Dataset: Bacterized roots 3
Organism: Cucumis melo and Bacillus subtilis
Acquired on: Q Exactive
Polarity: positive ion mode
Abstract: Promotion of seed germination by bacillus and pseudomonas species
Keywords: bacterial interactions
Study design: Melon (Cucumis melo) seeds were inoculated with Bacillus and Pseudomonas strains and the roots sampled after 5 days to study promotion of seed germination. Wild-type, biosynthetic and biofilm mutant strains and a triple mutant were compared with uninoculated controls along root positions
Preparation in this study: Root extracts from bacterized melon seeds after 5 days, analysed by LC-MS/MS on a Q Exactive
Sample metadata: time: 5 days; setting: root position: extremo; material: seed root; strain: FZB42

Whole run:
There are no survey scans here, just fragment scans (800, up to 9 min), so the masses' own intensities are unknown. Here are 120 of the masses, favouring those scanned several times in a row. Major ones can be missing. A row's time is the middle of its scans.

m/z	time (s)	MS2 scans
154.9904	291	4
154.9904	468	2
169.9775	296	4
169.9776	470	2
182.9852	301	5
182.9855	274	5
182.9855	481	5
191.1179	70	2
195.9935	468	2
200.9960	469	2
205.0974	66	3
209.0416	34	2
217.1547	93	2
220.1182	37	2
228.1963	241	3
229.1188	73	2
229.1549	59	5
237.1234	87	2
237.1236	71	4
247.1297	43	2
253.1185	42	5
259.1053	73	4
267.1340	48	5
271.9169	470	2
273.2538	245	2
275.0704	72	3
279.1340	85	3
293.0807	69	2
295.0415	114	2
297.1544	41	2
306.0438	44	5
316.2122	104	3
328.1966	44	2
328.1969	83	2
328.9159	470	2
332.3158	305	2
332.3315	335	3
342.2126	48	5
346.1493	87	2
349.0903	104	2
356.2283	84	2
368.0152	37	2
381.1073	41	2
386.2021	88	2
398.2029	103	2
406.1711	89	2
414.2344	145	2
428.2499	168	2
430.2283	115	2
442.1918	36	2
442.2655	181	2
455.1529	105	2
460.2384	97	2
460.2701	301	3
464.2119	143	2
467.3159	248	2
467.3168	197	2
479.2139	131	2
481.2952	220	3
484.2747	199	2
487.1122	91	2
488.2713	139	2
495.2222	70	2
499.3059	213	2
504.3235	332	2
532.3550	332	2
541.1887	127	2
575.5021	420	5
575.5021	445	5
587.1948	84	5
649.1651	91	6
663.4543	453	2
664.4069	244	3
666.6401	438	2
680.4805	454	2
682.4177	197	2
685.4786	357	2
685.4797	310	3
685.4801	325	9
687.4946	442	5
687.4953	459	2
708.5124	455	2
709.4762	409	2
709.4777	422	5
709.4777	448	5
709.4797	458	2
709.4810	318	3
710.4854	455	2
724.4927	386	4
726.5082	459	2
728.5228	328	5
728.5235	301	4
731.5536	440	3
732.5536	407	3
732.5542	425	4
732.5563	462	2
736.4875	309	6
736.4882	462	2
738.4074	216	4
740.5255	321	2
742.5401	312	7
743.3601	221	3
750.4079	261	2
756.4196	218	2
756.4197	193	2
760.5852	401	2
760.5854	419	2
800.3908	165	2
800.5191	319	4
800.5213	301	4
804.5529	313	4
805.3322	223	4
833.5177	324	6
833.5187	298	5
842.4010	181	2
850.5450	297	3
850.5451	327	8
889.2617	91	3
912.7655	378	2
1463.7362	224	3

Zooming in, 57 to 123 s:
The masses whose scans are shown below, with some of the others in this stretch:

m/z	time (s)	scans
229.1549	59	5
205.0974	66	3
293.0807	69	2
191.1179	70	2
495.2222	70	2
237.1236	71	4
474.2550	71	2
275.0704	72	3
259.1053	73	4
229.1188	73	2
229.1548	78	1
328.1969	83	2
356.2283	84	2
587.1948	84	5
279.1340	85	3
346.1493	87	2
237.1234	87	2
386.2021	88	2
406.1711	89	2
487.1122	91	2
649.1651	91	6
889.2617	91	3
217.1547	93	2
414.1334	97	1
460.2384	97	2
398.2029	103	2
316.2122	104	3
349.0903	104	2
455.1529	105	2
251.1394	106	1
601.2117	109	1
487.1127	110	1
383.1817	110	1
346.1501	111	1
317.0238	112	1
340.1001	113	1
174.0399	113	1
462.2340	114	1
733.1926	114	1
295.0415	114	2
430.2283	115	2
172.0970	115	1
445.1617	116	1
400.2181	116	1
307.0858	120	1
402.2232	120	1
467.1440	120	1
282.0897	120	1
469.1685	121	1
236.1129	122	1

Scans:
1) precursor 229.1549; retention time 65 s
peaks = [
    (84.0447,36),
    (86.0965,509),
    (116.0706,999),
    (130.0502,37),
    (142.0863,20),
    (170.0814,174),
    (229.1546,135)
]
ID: Tentatively H-Ile-Pro-OH, CCC(C)C(N)C(=O)N1CCCC1C(=O)O or a related isomer (C11H20N2O3, [M+H]+). (p = 0.50).
Peak assignments: 229.1546: precursor; 170.0814: C8H12NO3+; 116.0706: C5H10NO2+; 86.0965: C5H12N+
Possible structures for C11H20N2O3 [M+H]+ (probability): H-Ile-Pro-OH, CCC(C)C(N)C(=O)N1CCCC1C(=O)O 18%; Leucylproline, CC(C)CC(N)C(=O)N1CCCC1C(=O)O 14%; not listed 68%

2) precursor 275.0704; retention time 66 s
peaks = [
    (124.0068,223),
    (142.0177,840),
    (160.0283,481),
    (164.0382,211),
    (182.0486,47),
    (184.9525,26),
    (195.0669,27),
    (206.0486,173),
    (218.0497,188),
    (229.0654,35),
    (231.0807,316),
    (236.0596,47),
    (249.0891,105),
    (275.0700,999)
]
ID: Reads as calcium adduct ion (CaC12H15N2O3+). (p = 0.83)

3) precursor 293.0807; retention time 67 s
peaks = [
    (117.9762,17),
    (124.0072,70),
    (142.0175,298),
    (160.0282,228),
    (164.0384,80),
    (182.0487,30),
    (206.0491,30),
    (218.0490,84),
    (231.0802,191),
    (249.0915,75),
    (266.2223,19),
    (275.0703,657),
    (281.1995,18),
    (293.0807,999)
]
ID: Reads as calcium adduct ion (CaC12H17N2O4+). (p = 0.71)

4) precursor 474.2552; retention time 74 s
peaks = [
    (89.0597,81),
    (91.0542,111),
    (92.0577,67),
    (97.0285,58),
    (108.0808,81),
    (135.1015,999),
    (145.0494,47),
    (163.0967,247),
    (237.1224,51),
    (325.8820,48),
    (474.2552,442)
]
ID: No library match. Tentative formulas, best first: C19H40NO12+, score 0.75. Assuming C19H40NO12+: peaks explained: 163.0967 C7H15O4+, 145.0494 C6H9O4+, 135.1015 C6H15O3+, 97.0285 C5H5O2+, 91.0542 C7H7+, 89.0597 C4H9O2+.

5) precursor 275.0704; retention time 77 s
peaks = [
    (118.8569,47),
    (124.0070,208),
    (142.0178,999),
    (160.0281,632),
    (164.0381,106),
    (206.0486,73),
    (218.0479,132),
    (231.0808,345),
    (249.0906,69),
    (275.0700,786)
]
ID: Reads as calcium adduct ion (CaC12H15N2O3+). (p = 0.83)

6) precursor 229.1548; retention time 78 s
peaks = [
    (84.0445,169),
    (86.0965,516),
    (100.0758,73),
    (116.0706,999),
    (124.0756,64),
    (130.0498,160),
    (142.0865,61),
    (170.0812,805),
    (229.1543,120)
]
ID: Tentatively H-Ile-Pro-OH, CCC(C)C(N)C(=O)N1CCCC1C(=O)O or a related isomer (C11H20N2O3, [M+H]+). (p = 0.56).
Peak assignments: 229.1543: precursor; 170.0812: C8H12NO3+; 142.0865: C7H12NO2+; 130.0498: C5H8NO3+; 124.0756: C7H10NO+; 116.0706: C5H10NO2+; 100.0758: C5H10NO+; 86.0965: C5H12N+; 84.0445: C4H6NO+
Possible structures for C11H20N2O3 [M+H]+ (probability): H-Ile-Pro-OH, CCC(C)C(N)C(=O)N1CCCC1C(=O)O 13%; Leucylproline, CC(C)CC(N)C(=O)N1CCCC1C(=O)O 13%; not listed 74%

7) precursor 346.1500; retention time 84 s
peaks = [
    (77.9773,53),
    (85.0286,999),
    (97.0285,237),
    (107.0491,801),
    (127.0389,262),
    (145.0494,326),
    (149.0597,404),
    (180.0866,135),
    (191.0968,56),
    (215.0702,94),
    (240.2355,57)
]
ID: Tentatively O=C(O)CCc1ccc(OC2OC(CO)C(O)C(O)C2O)cc1 or a related isomer (C15H20O8, [M+NH4]+). (p = 0.59).
Peak assignments: 215.0702: C13H11O3+; 180.0866: C6H14NO5+; 149.0597: C9H9O2+; 145.0494: C6H9O4+; 127.0389: C6H7O3+; 107.0491: C7H7O+; 97.0285: C5H5O2+; 85.0286: C4H5O2+

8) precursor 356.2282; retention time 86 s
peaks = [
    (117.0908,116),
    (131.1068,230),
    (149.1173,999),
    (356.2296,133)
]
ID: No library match. Tentative formulas, best first: C15H34NO8+, score 0.84. The first would be C15H30O8 as [M+NH4]+. Assuming C15H34NO8+: fragment formulas: 149.1173 C7H17O3+, 131.1068 C7H15O2+, 117.0908 C6H13O2+.

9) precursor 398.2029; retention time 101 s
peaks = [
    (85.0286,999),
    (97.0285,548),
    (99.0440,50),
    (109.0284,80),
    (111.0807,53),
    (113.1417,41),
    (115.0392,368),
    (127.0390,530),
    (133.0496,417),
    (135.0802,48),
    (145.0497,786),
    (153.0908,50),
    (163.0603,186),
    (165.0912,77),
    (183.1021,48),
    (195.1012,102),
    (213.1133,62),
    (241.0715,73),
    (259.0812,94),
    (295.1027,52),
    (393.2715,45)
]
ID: Tentatively C=C(C)CCOC1OC(COC2OCC(O)C(O)C2O)C(O)C(O)C1O or a related isomer (C16H28O10, [M+NH4]+). (p = 0.52).
Peak assignments: 295.1027: C11H19O9+; 195.1012: C11H15O3+; 183.1021: C10H15O3+; 165.0912: C10H13O2+; 163.0603: C6H11O5+; 153.0908: C9H13O2+; 145.0497: C6H9O4+; 135.0802: C9H11O+; 133.0496: C5H9O4+; 127.0390: C6H7O3+; 115.0392: C5H7O3+; 111.0807: C7H11O+; 109.0284: C6H5O2+; 99.0440: C5H7O2+; 97.0285: C5H5O2+; 85.0286: C4H5O2+
Possible structures for C16H28O10 [M+NH4]+ (probability): C=C(C)CCOC1OC(COC2OCC(O)C(O)C2O)C(O)C(O)C1O 8%; C=C(C)CCOC1OC(COC2OC(CO)C(O)C2O)C(O)C(O)C1O 5%; CCC=CCOC1OC(COC2OCC(O)C(O)C2O)C(O)C(O)C1O 5%; not listed 82%

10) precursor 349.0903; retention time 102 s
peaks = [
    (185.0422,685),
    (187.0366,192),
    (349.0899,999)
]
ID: Ion C15H18NaO8+, likely [M+Na]+ of C15H18O8; structure open. This scan alone may not settle the call. (p = 0.75).
Peak assignments: 349.0899: precursor; 187.0366: C9H8NaO3+; 185.0422: C6H10NaO5+

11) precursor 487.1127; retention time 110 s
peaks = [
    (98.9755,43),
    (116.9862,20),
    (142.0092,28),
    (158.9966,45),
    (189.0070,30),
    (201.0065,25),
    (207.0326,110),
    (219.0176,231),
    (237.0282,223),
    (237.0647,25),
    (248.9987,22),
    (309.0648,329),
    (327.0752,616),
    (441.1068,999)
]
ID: Likely metal adduct ion. (p = 0.55)

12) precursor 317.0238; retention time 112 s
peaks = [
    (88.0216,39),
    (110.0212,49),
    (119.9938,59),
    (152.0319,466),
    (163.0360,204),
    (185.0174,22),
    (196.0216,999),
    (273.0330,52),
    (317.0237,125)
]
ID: Best ion formula, uncertain: C9H14N2NaO5S2+. (p = 0.73). Class: Carboxylic acids and derivatives.
Peak assignments: 317.0237: precursor; 273.0330: C8H14N2NaO3S2+; 196.0216: C6H7NNaO5+; 152.0319: C5H7NNaO3+; 110.0212: C3H5NNaO2+

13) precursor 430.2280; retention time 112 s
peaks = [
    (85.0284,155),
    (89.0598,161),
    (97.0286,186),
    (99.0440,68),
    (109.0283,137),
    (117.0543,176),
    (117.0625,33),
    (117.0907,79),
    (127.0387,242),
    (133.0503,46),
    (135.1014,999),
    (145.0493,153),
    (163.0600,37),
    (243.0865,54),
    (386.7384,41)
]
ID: Ion C17H36NO11+, likely [M+NH4]+ of C17H32O11; structure open. (p = 0.86).
Peak assignments: 145.0493: C6H9O4+; 135.1014: C6H15O3+; 133.0503: C5H9O4+; 127.0387: C6H7O3+; 117.0907: C6H13O2+; 117.0543: C5H9O3+; 109.0283: C6H5O2+; 99.0440: C5H7O2+; 97.0286: C5H5O2+; 89.0598: C4H9O2+; 85.0284: C4H5O2+

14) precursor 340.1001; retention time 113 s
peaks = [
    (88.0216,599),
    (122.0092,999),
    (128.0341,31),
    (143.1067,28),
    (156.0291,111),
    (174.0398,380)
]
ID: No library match. Tentative formulas, best first: C11H22N3O5S2+, score 0.62. The first would be C11H21N3O5S2 as [M+H]+. Assuming C11H22N3O5S2+: peaks explained: 156.0291 C6H6NO4+, 88.0216 C3H6NS+.

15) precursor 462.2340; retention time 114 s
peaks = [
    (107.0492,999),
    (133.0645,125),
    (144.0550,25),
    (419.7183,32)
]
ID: Best ion formula, uncertain: C21H36NO10+. (p = 0.68).
Peak assignments: 133.0645: C9H9O+; 107.0492: C7H7O+

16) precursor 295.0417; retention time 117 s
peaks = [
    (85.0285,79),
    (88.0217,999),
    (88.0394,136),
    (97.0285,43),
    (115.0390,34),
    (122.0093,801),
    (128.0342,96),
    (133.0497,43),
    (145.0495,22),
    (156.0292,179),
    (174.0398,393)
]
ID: Best ion formula, uncertain: C9H15N2O5S2+. This ion alone may not settle the call. (p = 0.72).
Peak assignments: 156.0292: C6H6NO4+; 133.0497: C5H9O4+; 128.0342: C5H6NO3+; 97.0285: C5H5O2+; 88.0394: C3H6NO2+; 88.0217: C3H6NS+; 85.0285: C4H5O2+

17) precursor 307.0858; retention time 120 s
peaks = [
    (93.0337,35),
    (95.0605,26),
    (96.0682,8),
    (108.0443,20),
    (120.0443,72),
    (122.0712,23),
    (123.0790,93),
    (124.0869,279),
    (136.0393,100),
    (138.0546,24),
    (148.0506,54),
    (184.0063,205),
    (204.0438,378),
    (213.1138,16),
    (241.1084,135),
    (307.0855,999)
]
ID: Likely Cc1cc(C)nc(NS(=O)(=O)c2ccc(NC=O)cc2)n1 (C13H14N4O3S, [M+H]+). (p = 0.73).
Peak assignments: 307.0855: precursor; 241.1084: C13H13N4O+; 213.1138: C12H13N4+; 204.0438: C6H10N3O3S+; 184.0063: C7H6NO3S+ (*S(=O)(=O)c1ccc(NC=O)cc1); 148.0506: C7H6N3O+; 138.0546: C7H8NO2+; 136.0393: C7H6NO2+; 124.0869: C6H10N3+ (*Nc1nc(C)cc(C)n1); 123.0790: C6H9N3+•; 122.0712: C6H8N3+ (*Nc1nc(C)cc(C)n1); 120.0443: C7H6NO+ (*c1ccc(NC=O)cc1); 108.0443: C6H6NO+; 95.0605: C5H7N2+; 93.0337: C6H5O+
Possible structures for C13H14N4O3S [M+H]+ (probability): Cc1cc(C)nc(NS(=O)(=O)c2ccc(NC=O)cc2)n1 73%; not listed 27%

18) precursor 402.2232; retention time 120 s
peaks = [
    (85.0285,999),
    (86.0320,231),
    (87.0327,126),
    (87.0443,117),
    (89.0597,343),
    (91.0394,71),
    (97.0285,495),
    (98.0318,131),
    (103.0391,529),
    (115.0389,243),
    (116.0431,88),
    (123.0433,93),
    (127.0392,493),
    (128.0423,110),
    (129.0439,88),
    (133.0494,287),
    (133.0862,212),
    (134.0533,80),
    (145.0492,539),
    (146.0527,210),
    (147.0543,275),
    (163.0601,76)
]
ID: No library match. No formula scored well. By mass alone: 163.0601 C6H11O5+, 133.0862 C6H13O3+, 133.0494 C5H9O4+, 127.0392 C6H7O3+, 115.0389 C5H7O3+, 103.0391 C4H7O3+, 97.0285 C5H5O2+, 91.0394 C3H7O3+, 89.0597 C4H9O2+, 87.0443 C4H7O2+, 85.0285 C4H5O2+. Possible markers: 133.0862 (polyethylene glycol unit), 89.0597 (polyethylene glycol unit).

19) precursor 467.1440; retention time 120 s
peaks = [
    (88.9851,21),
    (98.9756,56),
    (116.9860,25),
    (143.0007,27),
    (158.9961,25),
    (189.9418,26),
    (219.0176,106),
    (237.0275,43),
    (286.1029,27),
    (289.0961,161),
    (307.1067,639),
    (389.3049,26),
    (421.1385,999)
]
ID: Likely metal adduct ion. (p = 0.72)

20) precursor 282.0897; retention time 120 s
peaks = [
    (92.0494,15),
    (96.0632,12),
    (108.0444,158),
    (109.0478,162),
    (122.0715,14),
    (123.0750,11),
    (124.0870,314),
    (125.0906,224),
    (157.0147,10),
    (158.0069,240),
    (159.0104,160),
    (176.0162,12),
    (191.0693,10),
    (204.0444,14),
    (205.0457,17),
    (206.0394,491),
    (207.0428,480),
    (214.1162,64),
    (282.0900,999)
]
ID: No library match. No formula scored well. By mass alone: 124.0870 C6H10N3+, 108.0444 C6H6NO+.

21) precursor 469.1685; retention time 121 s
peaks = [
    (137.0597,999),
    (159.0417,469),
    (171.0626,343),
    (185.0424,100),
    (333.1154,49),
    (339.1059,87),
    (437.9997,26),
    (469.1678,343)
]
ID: [M+Na]+ of C20H30O11; probably CCC(C)(O)C(O)C(=O)OCc1ccc(OC2OC(CO)C(O)C(O)C2O)c(OC)c1 or a near isomer. (p = 0.75). Class: Organooxygen compounds.
Peak assignments: 469.1678: precursor; 339.1059: C14H20NaO8+; 333.1154: C12H22NaO9+; 185.0424: C6H10NaO5+; 171.0626: C6H12NaO4+; 159.0417: C8H8NaO2+; 137.0597: C8H9O2+
Possible structures for C20H30O11 [M+Na]+ (probability): CCC(C)(O)C(O)C(=O)OCc1ccc(OC2OC(CO)C(O)C(O)C2O)c(OC)c1 23%; not listed 77%

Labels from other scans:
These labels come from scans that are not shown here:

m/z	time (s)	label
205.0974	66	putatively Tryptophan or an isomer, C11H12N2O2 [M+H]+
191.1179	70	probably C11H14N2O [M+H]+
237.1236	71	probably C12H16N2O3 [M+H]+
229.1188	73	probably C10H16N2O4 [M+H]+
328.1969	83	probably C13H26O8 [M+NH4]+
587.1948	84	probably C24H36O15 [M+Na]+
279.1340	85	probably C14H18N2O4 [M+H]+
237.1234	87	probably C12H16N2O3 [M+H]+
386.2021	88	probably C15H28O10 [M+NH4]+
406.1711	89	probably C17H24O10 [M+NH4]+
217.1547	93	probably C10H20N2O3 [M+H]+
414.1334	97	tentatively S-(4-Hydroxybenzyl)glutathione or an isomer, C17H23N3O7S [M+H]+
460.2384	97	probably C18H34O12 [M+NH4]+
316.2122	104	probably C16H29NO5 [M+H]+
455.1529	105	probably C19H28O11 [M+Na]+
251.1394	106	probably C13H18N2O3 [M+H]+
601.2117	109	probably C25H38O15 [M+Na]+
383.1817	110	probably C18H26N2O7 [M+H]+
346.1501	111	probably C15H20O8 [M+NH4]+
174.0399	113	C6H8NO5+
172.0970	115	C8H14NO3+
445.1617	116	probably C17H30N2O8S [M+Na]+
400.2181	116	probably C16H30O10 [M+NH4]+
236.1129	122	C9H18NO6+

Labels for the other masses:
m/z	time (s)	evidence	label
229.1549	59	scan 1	tentatively H-Ile-Pro-OH or an isomer, C11H20N2O3 [M+H]+
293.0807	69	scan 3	probably a calcium adduct ion
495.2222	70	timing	probably [2M+Na]+ of the molecule that gives 237.1236 (C12H16N2O3)
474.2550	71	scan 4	unknown
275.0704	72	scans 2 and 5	probably a calcium adduct ion
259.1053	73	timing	probably [M+Na]+ of the molecule that gives 237.1236 (C12H16N2O3)
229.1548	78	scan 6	tentatively H-Ile-Pro-OH or an isomer, C11H20N2O3 [M+H]+
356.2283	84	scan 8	unknown
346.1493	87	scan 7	tentatively O=C(O)CCc1ccc(OC2OC(CO)C(O)C(O)C2O)cc1 or an isomer, C15H20O8 [M+NH4]+
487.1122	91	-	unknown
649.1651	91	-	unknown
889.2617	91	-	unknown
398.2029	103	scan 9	tentatively C=C(C)CCOC1OC(COC2OCC(O)C(O)C2O)C(O)C(O)C1O or an isomer, C16H28O10 [M+NH4]+
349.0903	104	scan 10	probably C15H18O8 [M+Na]+
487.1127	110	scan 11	probably a metal adduct ion
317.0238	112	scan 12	tentatively C9H14N2NaO5S2+
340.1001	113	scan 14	unknown
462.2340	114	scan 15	tentatively C21H36NO10+
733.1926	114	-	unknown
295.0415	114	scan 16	tentatively C9H15N2O5S2+
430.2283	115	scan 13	probably C17H32O11 [M+NH4]+
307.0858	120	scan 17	likely Cc1cc(C)nc(NS(=O)(=O)c2ccc(NC=O)cc2)n1, C13H14N4O3S [M+H]+
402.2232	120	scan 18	unknown
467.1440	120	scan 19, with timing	probably [M+2Na-H]+ of the molecule that gives 445.1617 (C17H30N2O8S)
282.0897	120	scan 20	unknown
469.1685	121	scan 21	likely CCC(C)(O)C(O)C(=O)OCc1ccc(OC2OC(CO)C(O)C(O)C2O)c(OC)c1 or an isomer, C20H30O11 [M+Na]+

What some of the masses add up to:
- At 71 s, 3 masses probably come from one molecule, C12H16N2O3: 237.1236 [M+H]+, 259.1053 [M+Na]+ and 495.2222 [2M+Na]+.
- At 116 s, 2 masses probably come from one molecule, C17H30N2O8S: 445.1617 [M+Na]+ and 467.1440 [M+2Na-H]+.